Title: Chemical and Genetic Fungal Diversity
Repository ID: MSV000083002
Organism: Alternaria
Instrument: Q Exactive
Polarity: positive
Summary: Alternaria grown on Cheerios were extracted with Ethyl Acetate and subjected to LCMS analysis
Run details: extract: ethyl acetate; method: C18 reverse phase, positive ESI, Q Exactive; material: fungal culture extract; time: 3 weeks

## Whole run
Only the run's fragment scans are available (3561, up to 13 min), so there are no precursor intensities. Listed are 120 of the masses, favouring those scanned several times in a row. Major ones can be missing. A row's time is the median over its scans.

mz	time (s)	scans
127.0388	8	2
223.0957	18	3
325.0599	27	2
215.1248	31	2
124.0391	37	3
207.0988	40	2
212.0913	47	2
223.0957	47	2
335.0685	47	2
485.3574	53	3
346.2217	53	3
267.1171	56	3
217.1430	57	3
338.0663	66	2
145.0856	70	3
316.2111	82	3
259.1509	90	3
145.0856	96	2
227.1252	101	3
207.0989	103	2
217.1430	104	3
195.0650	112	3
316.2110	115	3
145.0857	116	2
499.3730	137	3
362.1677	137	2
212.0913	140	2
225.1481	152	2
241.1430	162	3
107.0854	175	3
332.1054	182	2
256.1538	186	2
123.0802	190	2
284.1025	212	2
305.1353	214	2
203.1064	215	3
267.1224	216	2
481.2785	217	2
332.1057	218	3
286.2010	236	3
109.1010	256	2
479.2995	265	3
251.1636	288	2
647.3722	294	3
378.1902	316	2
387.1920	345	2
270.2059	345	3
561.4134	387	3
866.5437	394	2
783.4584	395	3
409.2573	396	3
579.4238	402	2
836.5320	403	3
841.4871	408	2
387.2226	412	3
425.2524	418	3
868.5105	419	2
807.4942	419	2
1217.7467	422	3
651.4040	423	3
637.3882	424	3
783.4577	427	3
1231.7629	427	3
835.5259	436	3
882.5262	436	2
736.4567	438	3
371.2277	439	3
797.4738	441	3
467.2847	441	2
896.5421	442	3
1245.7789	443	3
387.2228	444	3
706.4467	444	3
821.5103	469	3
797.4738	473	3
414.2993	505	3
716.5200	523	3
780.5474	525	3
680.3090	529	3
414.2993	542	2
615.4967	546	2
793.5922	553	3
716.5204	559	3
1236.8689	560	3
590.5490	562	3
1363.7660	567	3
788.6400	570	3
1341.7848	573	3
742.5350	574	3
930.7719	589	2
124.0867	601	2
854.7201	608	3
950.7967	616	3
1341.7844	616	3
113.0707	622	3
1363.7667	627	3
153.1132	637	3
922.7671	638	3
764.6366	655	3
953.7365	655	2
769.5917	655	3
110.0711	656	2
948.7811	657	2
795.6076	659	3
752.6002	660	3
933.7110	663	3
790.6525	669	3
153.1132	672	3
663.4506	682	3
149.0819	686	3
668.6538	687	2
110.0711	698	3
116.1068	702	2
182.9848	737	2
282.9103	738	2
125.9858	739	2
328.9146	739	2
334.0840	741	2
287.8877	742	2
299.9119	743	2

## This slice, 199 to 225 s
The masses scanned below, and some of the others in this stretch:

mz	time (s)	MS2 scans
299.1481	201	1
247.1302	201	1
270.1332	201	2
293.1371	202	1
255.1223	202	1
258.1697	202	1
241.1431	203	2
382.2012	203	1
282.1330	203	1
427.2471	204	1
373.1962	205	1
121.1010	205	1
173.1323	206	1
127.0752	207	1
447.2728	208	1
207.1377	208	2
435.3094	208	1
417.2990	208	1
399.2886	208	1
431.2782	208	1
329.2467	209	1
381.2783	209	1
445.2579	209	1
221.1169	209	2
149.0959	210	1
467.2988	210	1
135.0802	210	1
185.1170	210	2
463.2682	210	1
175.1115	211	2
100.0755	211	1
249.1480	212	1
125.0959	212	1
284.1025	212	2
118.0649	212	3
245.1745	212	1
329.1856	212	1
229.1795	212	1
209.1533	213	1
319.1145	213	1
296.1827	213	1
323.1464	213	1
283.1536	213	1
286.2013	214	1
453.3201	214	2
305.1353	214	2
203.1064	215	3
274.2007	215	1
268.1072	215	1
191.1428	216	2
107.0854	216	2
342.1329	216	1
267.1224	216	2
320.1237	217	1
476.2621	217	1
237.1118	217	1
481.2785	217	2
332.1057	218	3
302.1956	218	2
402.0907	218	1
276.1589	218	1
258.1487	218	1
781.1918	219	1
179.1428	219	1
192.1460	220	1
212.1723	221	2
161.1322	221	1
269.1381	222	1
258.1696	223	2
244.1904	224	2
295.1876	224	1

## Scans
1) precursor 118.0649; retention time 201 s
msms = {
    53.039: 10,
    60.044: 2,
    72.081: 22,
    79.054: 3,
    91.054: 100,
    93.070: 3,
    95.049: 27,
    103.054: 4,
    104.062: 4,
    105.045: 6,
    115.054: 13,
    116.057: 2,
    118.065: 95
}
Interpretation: Composition C8H8N+; not identified further. (p = 1.00).
Peaks:
53.039 = C4H5+
91.054 = C7H7+
118.065 = precursor

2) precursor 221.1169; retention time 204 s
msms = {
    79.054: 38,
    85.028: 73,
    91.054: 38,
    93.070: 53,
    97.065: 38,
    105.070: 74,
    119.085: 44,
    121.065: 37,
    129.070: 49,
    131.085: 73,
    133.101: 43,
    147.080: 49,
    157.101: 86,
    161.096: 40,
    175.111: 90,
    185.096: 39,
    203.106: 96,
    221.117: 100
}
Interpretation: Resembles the [M+H-H2O]+ spectrum of artemisinin (CC1CCC2C(C)C(=O)OC3OC4(C)CCC1C32OO4, m/z 265.1434); the precursor differs by -C2H4O. 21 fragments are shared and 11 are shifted. That gives C13H17O3+. Treat the relationship as a lead only.
Peaks:
79.054 = C6H7+
91.054 = C7H7+
93.070 = C7H9+
97.065 = C6H9O+
105.070 = C8H9+
119.085 = C9H11+
121.065 = C8H9O+
129.070 = C10H9+
131.085 = C10H11+
133.101 = C10H13+
147.080 = C10H11O+
157.101 = C12H13+
161.096 = C11H13O+
175.111 = C12H15O+
185.096 = C13H13O+
203.106 = C13H15O2+
221.117 = precursor

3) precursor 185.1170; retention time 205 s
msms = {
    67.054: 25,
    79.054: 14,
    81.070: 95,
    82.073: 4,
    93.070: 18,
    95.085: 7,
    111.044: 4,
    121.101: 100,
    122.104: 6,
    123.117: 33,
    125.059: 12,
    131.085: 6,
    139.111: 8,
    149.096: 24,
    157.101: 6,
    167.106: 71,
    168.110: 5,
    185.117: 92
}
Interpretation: Likely formula C10H16O3 ([M+H]+, ion C10H17O3+). (p = 0.94).
Peaks:
67.054 = C5H7+
79.054 = C6H7+
81.070 = C6H9+
93.070 = C7H9+
95.085 = C7H11+
111.044 = C6H7O2+
123.117 = C9H15+
125.059 = C7H9O2+
131.085 = C10H11+
139.111 = C9H15O+
149.096 = C10H13O+
167.106 = C10H15O2+
185.117 = precursor

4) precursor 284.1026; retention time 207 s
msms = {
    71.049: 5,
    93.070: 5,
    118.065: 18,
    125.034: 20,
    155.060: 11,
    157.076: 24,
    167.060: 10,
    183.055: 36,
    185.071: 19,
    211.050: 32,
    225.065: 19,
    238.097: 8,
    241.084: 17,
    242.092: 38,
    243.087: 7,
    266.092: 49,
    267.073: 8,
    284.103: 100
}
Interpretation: Composition C15H14N3O3+; not identified further. (p = 1.00).
Peaks:
71.049 = C4H7O+
93.070 = C7H9+
118.065 = C8H8N+
125.034 = C5H5N2O2+
155.060 = C10H7N2+
157.076 = C10H9N2+
167.060 = C11H7N2+
183.055 = C11H7N2O+
185.071 = C11H9N2O+
211.050 = C12H7N2O2+
225.065 = C13H9N2O2+
238.097 = C14H12N3O+
241.084 = C13H11N3O2+•
242.092 = C13H12N3O2+
266.092 = C15H12N3O2+
284.103 = precursor

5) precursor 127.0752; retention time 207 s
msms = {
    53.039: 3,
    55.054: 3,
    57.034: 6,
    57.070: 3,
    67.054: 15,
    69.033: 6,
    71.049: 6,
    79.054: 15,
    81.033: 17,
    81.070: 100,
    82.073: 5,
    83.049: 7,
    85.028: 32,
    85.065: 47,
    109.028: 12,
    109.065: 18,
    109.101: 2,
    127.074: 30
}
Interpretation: Composition C7H11O2+; not identified further. (p = 1.00).
Peaks:
57.034 = C3H5O+
67.054 = C5H7+
69.033 = C4H5O+
71.049 = C4H7O+
79.054 = C6H7+
81.033 = C5H5O+
81.070 = C6H9+
83.049 = C5H7O+
85.028 = C4H5O2+
85.065 = C5H9O+
109.065 = C7H9O+
127.074 = precursor

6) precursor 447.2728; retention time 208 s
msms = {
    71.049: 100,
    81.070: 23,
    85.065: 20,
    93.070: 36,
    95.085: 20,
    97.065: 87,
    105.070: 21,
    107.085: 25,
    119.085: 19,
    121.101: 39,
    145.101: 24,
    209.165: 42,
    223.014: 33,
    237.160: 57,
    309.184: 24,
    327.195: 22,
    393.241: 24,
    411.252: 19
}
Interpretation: Best ion formula, uncertain: C26H39O6+. (p = 0.84).
Peaks:
71.049 = C4H7O+
81.070 = C6H9+
85.065 = C5H9O+
93.070 = C7H9+
95.085 = C7H11+
97.065 = C6H9O+
105.070 = C8H9+
107.085 = C8H11+
119.085 = C9H11+
145.101 = C11H13+
327.195 = C21H27O3+
393.241 = C26H33O3+
411.252 = C26H35O4+

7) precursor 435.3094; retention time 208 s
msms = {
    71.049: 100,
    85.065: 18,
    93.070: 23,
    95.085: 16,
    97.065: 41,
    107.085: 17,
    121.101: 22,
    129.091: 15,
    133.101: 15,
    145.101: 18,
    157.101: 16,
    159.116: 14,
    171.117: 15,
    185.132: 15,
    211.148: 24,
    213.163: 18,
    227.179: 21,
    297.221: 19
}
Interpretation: Best ion formula, uncertain: C26H43O5+. (p = 0.87).
Peaks:
71.049 = C4H7O+
85.065 = C5H9O+
93.070 = C7H9+
95.085 = C7H11+
97.065 = C6H9O+
107.085 = C8H11+
129.091 = C7H13O2+
133.101 = C10H13+
145.101 = C11H13+
157.101 = C12H13+
159.116 = C12H15+
171.117 = C13H15+
185.132 = C14H17+
211.148 = C16H19+
213.163 = C16H21+
227.179 = C17H23+

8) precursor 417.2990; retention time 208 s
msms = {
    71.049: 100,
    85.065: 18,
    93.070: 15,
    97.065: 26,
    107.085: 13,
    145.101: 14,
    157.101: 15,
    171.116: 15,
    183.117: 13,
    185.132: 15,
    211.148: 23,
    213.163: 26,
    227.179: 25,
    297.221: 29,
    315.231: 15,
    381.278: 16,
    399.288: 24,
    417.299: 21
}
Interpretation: Composition C26H41O4+; not identified further. (p = 0.96).
Peaks:
71.049 = C4H7O+
85.065 = C5H9O+
93.070 = C7H9+
97.065 = C6H9O+
107.085 = C8H11+
145.101 = C11H13+
157.101 = C12H13+
171.116 = C13H15+
183.117 = C14H15+
185.132 = C14H17+
211.148 = C16H19+
213.163 = C16H21+
227.179 = C17H23+
297.221 = C21H29O+
315.231 = C21H31O2+
381.278 = C26H37O2+
399.288 = C26H39O3+
417.299 = precursor

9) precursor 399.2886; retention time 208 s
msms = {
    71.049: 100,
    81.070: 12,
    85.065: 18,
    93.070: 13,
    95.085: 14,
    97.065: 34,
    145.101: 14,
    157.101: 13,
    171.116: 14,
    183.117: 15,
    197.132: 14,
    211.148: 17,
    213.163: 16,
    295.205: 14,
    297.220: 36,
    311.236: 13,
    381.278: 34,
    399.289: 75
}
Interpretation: Composition C26H39O3+; not identified further. (p = 0.99).
Peaks:
71.049 = C4H7O+
81.070 = C6H9+
85.065 = C5H9O+
93.070 = C7H9+
95.085 = C7H11+
97.065 = C6H9O+
145.101 = C11H13+
157.101 = C12H13+
171.116 = C13H15+
183.117 = C14H15+
197.132 = C15H17+
211.148 = C16H19+
213.163 = C16H21+
295.205 = C21H27O+
297.220 = C21H29O+
311.236 = C22H31O+
381.278 = C26H37O2+
399.289 = precursor

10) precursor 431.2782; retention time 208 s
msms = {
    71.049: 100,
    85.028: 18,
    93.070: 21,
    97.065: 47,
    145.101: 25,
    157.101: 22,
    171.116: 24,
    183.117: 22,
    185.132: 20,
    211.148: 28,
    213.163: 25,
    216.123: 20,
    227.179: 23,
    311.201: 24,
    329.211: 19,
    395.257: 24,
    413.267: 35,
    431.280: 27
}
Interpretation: Composition C26H39O5+; not identified further. (p = 0.98).
Peaks:
71.049 = C4H7O+
85.028 = C4H5O2+
93.070 = C7H9+
97.065 = C6H9O+
145.101 = C11H13+
157.101 = C12H13+
171.116 = C13H15+
183.117 = C14H15+
185.132 = C14H17+
211.148 = C16H19+
213.163 = C16H21+
227.179 = C17H23+
311.201 = C21H27O2+
329.211 = C21H29O3+
395.257 = C26H35O3+
413.267 = C26H37O4+
431.280 = precursor

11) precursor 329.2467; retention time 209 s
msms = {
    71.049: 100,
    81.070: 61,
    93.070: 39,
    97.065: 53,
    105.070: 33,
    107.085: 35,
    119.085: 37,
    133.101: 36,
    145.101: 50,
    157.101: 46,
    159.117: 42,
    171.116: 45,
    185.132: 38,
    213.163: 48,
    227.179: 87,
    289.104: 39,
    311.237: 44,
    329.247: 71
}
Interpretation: Best ion formula, uncertain: C22H33O2+. Possibly formed in the source. (p = 0.85).
Peaks:
71.049 = C4H7O+
81.070 = C6H9+
93.070 = C7H9+
97.065 = C6H9O+
105.070 = C8H9+
107.085 = C8H11+
119.085 = C9H11+
133.101 = C10H13+
145.101 = C11H13+
157.101 = C12H13+
159.117 = C12H15+
171.116 = C13H15+
185.132 = C14H17+
213.163 = C16H21+
227.179 = C17H23+
311.237 = C22H31O+
329.247 = precursor

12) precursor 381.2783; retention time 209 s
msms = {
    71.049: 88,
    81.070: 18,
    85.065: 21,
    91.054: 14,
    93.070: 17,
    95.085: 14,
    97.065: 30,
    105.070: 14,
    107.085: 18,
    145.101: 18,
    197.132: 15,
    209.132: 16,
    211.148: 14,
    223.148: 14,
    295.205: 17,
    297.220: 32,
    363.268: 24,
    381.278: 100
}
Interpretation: Composition C26H37O2+; not identified further. (p = 0.97).
Peaks:
71.049 = C4H7O+
81.070 = C6H9+
85.065 = C5H9O+
91.054 = C7H7+
93.070 = C7H9+
95.085 = C7H11+
97.065 = C6H9O+
105.070 = C8H9+
107.085 = C8H11+
145.101 = C11H13+
197.132 = C15H17+
209.132 = C16H17+
211.148 = C16H19+
223.148 = C17H19+
295.205 = C21H27O+
297.220 = C21H29O+
363.268 = C26H35O+
381.278 = precursor

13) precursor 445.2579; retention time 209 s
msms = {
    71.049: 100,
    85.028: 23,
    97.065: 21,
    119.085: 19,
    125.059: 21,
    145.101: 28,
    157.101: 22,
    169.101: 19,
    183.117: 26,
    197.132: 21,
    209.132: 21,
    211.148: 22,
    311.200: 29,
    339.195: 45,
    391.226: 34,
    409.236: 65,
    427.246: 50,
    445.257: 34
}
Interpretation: Composition C26H37O6+; not identified further. (p = 1.00).
Peaks:
71.049 = C4H7O+
85.028 = C4H5O2+
97.065 = C6H9O+
119.085 = C9H11+
125.059 = C7H9O2+
145.101 = C11H13+
157.101 = C12H13+
169.101 = C13H13+
183.117 = C14H15+
197.132 = C15H17+
209.132 = C16H17+
211.148 = C16H19+
311.200 = C21H27O2+
339.195 = C22H27O3+
391.226 = C26H31O3+
409.236 = C26H33O4+
427.246 = C26H35O5+
445.257 = precursor

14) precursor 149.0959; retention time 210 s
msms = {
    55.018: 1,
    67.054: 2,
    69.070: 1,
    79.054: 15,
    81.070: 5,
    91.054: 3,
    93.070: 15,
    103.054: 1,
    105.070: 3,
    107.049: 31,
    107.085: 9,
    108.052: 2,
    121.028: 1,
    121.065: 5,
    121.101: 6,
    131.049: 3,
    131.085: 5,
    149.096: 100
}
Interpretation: Composition C10H13O+; not identified further. (p = 1.00).
Peaks:
67.054 = C5H7+
79.054 = C6H7+
81.070 = C6H9+
91.054 = C7H7+
93.070 = C7H9+
103.054 = C8H7+
105.070 = C8H9+
107.049 = C7H7O+
107.085 = C8H11+
121.065 = C8H9O+
131.085 = C10H11+
149.096 = precursor

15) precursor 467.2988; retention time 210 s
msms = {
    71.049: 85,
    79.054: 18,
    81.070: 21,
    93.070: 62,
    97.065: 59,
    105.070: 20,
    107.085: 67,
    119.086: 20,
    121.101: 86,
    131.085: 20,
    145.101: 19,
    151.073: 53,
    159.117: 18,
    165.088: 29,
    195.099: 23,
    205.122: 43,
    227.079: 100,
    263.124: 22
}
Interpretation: Best ion formula, uncertain: C26H43O7+. (p = 0.77).
Peaks:
71.049 = C4H7O+
79.054 = C6H7+
81.070 = C6H9+
93.070 = C7H9+
97.065 = C6H9O+
105.070 = C8H9+
107.085 = C8H11+
119.086 = C9H11+
131.085 = C10H11+
145.101 = C11H13+
159.117 = C12H15+
205.122 = C13H17O2+

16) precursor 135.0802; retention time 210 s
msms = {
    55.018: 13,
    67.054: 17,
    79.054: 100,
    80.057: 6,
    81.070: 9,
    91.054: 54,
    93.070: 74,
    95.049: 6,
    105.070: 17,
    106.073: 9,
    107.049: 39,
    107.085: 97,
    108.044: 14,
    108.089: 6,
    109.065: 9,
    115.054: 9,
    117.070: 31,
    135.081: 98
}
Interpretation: Composition C9H11O+; not identified further. (p = 1.00).
Peaks:
55.018 = C3H3O+
67.054 = C5H7+
79.054 = C6H7+
81.070 = C6H9+
91.054 = C7H7+
93.070 = C7H9+
95.049 = C6H7O+
105.070 = C8H9+
107.049 = C7H7O+
107.085 = C8H11+
109.065 = C7H9O+
117.070 = C9H9+
135.081 = precursor

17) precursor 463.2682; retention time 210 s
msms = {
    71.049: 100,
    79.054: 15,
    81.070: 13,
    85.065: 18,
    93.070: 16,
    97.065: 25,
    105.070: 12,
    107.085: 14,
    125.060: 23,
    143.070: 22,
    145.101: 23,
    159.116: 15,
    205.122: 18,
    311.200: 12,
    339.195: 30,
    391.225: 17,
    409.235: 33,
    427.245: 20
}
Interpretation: Best ion formula, uncertain: C26H39O7+. (p = 0.80).
Peaks:
71.049 = C4H7O+
79.054 = C6H7+
81.070 = C6H9+
85.065 = C5H9O+
93.070 = C7H9+
97.065 = C6H9O+
105.070 = C8H9+
107.085 = C8H11+
125.060 = C7H9O2+
143.070 = C7H11O3+
145.101 = C11H13+
159.116 = C12H15+
205.122 = C13H17O2+
311.200 = C21H27O2+

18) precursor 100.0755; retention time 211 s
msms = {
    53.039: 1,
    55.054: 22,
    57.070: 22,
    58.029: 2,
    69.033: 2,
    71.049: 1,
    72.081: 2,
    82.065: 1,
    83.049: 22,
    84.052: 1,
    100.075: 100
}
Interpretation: Composition C5H10NO+; not identified further. (p = 1.00).
Peaks:
55.054 = C4H7+
57.070 = C4H9+
58.029 = C2H4NO+
69.033 = C4H5O+
72.081 = C4H10N+
83.049 = C5H7O+
100.075 = precursor

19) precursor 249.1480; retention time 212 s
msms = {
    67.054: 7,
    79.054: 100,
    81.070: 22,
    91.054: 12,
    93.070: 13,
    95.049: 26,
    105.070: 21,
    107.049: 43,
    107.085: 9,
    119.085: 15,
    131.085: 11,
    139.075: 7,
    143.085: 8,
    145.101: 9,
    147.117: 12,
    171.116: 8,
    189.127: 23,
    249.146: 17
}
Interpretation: Composition C15H21O3+; not identified further. (p = 1.00).
Peaks:
67.054 = C5H7+
79.054 = C6H7+
81.070 = C6H9+
91.054 = C7H7+
93.070 = C7H9+
95.049 = C6H7O+
105.070 = C8H9+
107.049 = C7H7O+
107.085 = C8H11+
119.085 = C9H11+
131.085 = C10H11+
139.075 = C8H11O2+
143.085 = C11H11+
145.101 = C11H13+
147.117 = C11H15+
171.116 = C13H15+
189.127 = C13H17O+
249.146 = precursor

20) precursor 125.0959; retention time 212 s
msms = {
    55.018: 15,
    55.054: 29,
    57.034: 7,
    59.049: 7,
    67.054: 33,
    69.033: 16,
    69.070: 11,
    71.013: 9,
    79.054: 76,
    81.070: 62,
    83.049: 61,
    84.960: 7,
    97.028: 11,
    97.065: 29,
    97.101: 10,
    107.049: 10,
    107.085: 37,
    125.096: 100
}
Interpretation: Composition C8H13O+; not identified further. Possibly formed in the source. (p = 0.99).
Peaks:
55.018 = C3H3O+
55.054 = C4H7+
57.034 = C3H5O+
59.049 = C3H7O+
67.054 = C5H7+
69.033 = C4H5O+
69.070 = C5H9+
79.054 = C6H7+
81.070 = C6H9+
83.049 = C5H7O+
97.065 = C6H9O+
97.101 = C7H13+
107.085 = C8H11+
125.096 = precursor

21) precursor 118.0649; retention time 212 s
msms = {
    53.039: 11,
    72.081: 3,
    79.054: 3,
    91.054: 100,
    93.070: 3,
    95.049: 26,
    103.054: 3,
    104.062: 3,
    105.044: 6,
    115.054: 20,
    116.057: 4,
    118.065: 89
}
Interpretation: Composition C8H8N+; not identified further. (p = 1.00).
Peaks:
53.039 = C4H5+
91.054 = C7H7+
118.065 = precursor

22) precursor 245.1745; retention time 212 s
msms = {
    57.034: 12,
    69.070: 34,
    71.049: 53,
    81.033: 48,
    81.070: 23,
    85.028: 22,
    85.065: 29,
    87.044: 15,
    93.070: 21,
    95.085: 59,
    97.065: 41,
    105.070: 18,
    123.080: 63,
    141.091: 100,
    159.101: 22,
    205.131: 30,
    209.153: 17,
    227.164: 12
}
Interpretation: Likely formula C13H24O4 ([M+H]+, ion C13H25O4+). (p = 0.92).
Peaks:
57.034 = C3H5O+
69.070 = C5H9+
71.049 = C4H7O+
81.033 = C5H5O+
81.070 = C6H9+
85.028 = C4H5O2+
85.065 = C5H9O+
87.044 = C4H7O2+
93.070 = C7H9+
95.085 = C7H11+
97.065 = C6H9O+
105.070 = C8H9+
123.080 = C8H11O+
141.091 = C8H13O2+
159.101 = C8H15O3+
209.153 = C13H21O2+
227.164 = C13H23O3+

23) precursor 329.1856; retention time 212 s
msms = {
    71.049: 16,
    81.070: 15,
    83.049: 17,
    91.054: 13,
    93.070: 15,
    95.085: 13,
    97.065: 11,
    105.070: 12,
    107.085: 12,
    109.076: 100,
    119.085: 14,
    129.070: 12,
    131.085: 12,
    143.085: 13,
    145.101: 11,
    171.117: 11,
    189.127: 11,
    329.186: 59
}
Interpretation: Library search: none. Tentative formulas, best first: C19H25N2O3+, score 0.51. Top candidate: [M+H]+ of C19H24N2O3. Under C19H25N2O3+: peaks explained: 189.127 C13H17O+, 171.117 C13H15+, 145.101 C11H13+, 143.085 C11H11+, 131.085 C10H11+, 129.070 C10H9+, 119.085 C9H11+, 109.076 C6H9N2+, 107.085 C8H11+, 105.070 C8H9+, 97.065 C6H9O+, 95.085 C7H11+, 93.070 C7H9+, 91.054 C7H7+, 83.049 C5H7O+, 81.070 C6H9+, 71.049 C4H7O+.

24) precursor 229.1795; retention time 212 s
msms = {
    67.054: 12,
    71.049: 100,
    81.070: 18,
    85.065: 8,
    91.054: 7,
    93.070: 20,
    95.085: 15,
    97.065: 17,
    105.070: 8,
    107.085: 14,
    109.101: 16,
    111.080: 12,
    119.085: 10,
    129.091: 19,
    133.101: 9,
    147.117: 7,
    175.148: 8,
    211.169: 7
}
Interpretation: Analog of 12-Hydroxy lauric acid (O=C(O)CCCCCCCCCCCO); mass difference +12.0000, +C. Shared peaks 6, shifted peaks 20. So [M+H]+ of C13H24O3. Treat the relationship as a lead only.
Peaks:
67.054 = C5H7+
71.049 = C4H7O+
81.070 = C6H9+
85.065 = C5H9O+
93.070 = C7H9+
95.085 = C7H11+
97.065 = C6H9O+
105.070 = C8H9+
107.085 = C8H11+
109.101 = C8H13+
111.080 = C7H11O+
119.085 = C9H11+
129.091 = C7H13O2+
133.101 = C10H13+
147.117 = C11H15+
175.148 = C13H19+

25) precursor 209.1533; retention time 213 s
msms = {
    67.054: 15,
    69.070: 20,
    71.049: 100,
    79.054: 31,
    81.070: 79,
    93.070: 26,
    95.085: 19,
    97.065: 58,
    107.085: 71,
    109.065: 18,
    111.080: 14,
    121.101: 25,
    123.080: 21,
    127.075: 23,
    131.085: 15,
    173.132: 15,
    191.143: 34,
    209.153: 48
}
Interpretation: Composition C13H21O2+; not identified further. (p = 1.00).
Peaks:
67.054 = C5H7+
69.070 = C5H9+
71.049 = C4H7O+
79.054 = C6H7+
81.070 = C6H9+
93.070 = C7H9+
95.085 = C7H11+
97.065 = C6H9O+
107.085 = C8H11+
109.065 = C7H9O+
111.080 = C7H11O+
123.080 = C8H11O+
127.075 = C7H11O2+
131.085 = C10H11+
173.132 = C13H17+
191.143 = C13H19O+
209.153 = precursor

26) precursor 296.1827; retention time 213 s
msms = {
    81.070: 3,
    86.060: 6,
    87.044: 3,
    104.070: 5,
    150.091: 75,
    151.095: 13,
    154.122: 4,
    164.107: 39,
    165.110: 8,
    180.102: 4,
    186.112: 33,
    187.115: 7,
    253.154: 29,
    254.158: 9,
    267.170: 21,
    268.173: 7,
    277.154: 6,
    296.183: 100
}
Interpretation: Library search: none. No formula scored well. Small ions: 154.122 C9H16NO+, 104.070 C4H10NO2+, 86.060 C4H8NO+.

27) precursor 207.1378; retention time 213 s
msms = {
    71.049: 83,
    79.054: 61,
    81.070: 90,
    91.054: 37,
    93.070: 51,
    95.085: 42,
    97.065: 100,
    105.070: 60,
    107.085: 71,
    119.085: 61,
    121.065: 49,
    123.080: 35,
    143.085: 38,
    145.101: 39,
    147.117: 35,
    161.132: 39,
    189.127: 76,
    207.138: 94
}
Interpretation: Composition C13H19O2+; not identified further. (p = 1.00).
Peaks:
71.049 = C4H7O+
79.054 = C6H7+
81.070 = C6H9+
91.054 = C7H7+
93.070 = C7H9+
95.085 = C7H11+
97.065 = C6H9O+
105.070 = C8H9+
107.085 = C8H11+
119.085 = C9H11+
121.065 = C8H9O+
123.080 = C8H11O+
143.085 = C11H11+
145.101 = C11H13+
147.117 = C11H15+
161.132 = C12H17+
189.127 = C13H17O+
207.138 = precursor

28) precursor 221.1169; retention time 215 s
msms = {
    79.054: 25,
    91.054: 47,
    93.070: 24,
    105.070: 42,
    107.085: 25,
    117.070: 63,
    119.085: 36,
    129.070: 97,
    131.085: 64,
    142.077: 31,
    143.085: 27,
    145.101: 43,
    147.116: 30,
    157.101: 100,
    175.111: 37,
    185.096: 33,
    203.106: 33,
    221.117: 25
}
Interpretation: Composition C13H17O3+; not identified further. Possibly formed in the source. (p = 1.00).
Peaks:
79.054 = C6H7+
91.054 = C7H7+
93.070 = C7H9+
105.070 = C8H9+
107.085 = C8H11+
117.070 = C9H9+
119.085 = C9H11+
129.070 = C10H9+
131.085 = C10H11+
142.077 = C11H10+•
143.085 = C11H11+
145.101 = C11H13+
147.116 = C11H15+
157.101 = C12H13+
175.111 = C12H15O+
185.096 = C13H13O+
203.106 = C13H15O2+
221.117 = precursor

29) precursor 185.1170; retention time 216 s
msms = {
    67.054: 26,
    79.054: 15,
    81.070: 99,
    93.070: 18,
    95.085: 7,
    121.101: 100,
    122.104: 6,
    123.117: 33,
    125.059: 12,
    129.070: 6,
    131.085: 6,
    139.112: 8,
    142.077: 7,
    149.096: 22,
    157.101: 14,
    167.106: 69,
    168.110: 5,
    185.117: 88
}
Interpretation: Likely formula C10H16O3 ([M+H]+, ion C10H17O3+). (p = 0.94).
Peaks:
67.054 = C5H7+
79.054 = C6H7+
81.070 = C6H9+
93.070 = C7H9+
95.085 = C7H11+
123.117 = C9H15+
125.059 = C7H9O2+
131.085 = C10H11+
139.112 = C9H15O+
149.096 = C10H13O+
167.106 = C10H15O2+
185.117 = precursor

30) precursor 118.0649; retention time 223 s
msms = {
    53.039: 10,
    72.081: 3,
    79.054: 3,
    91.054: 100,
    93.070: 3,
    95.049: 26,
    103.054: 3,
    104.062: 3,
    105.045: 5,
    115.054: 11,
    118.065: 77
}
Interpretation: Composition C8H8N+; not identified further. (p = 1.00).
Peaks:
53.039 = C4H5+
91.054 = C7H7+
118.065 = precursor

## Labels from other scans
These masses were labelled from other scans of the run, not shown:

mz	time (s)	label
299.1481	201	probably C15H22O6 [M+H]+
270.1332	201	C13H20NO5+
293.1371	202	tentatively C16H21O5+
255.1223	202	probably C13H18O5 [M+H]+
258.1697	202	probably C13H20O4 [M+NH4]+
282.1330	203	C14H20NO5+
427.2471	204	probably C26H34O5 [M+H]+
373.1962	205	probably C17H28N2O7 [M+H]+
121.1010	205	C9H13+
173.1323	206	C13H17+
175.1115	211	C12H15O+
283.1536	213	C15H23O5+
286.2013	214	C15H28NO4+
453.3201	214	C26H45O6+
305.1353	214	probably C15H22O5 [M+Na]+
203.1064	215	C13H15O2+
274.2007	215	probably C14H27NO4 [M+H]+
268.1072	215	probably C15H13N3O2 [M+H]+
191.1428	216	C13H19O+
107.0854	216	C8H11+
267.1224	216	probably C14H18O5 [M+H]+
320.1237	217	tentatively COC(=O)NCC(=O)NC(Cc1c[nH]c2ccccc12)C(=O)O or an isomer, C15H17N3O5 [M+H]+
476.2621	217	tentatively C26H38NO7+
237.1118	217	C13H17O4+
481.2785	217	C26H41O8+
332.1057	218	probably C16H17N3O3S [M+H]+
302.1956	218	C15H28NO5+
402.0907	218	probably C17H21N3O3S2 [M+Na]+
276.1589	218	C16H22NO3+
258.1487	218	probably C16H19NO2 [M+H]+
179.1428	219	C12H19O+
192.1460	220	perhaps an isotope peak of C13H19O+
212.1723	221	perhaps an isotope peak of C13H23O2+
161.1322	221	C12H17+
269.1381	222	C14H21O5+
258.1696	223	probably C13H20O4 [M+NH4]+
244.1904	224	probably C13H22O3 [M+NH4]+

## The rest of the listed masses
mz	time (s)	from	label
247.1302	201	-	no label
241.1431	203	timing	probably [M+H]+ of the molecule that gives 258.1697 (C13H20O4)
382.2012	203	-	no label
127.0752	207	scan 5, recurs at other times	C7H11O2+ (perhaps background, or a peak's tail)
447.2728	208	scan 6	tentatively C26H39O6+
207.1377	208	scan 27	C13H19O2+
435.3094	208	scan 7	tentatively C26H43O5+
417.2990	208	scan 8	C26H41O4+
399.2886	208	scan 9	C26H39O3+
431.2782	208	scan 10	C26H39O5+
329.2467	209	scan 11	tentatively C22H33O2+
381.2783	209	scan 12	C26H37O2+
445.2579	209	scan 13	C26H37O6+
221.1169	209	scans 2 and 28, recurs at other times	C13H17O3+ (perhaps background, or a peak's tail)
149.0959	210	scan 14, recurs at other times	C10H13O+ (perhaps background, or a peak's tail)
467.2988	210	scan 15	tentatively C26H43O7+
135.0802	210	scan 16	C9H11O+
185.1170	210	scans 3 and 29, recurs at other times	probably C10H16O3 [M+H]+ (perhaps background, or a peak's tail)
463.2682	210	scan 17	tentatively C26H39O7+
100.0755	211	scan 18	C5H10NO+
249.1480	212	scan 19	C15H21O3+
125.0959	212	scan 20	C8H13O+
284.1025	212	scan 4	C15H14N3O3+
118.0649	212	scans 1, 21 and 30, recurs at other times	C8H8N+ (perhaps background, or a peak's tail)
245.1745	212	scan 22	probably C13H24O4 [M+H]+
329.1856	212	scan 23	no label
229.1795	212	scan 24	probably C13H24O3 [M+H]+
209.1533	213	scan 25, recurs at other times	C13H21O2+ (perhaps background, or a peak's tail)
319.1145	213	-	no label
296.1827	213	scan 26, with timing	probably [M+Na]+ of the molecule that gives 274.2007 (C14H27NO4)
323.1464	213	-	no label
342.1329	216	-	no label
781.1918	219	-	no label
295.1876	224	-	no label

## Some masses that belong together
- At 202 s, 2 masses probably come from one molecule, C13H20O4: 258.1697 [M+NH4]+ and 241.1431 [M+H]+.
- At 215 s, 2 masses probably come from one molecule, C14H27NO4: 274.2007 [M+H]+ and 296.1827 [M+Na]+.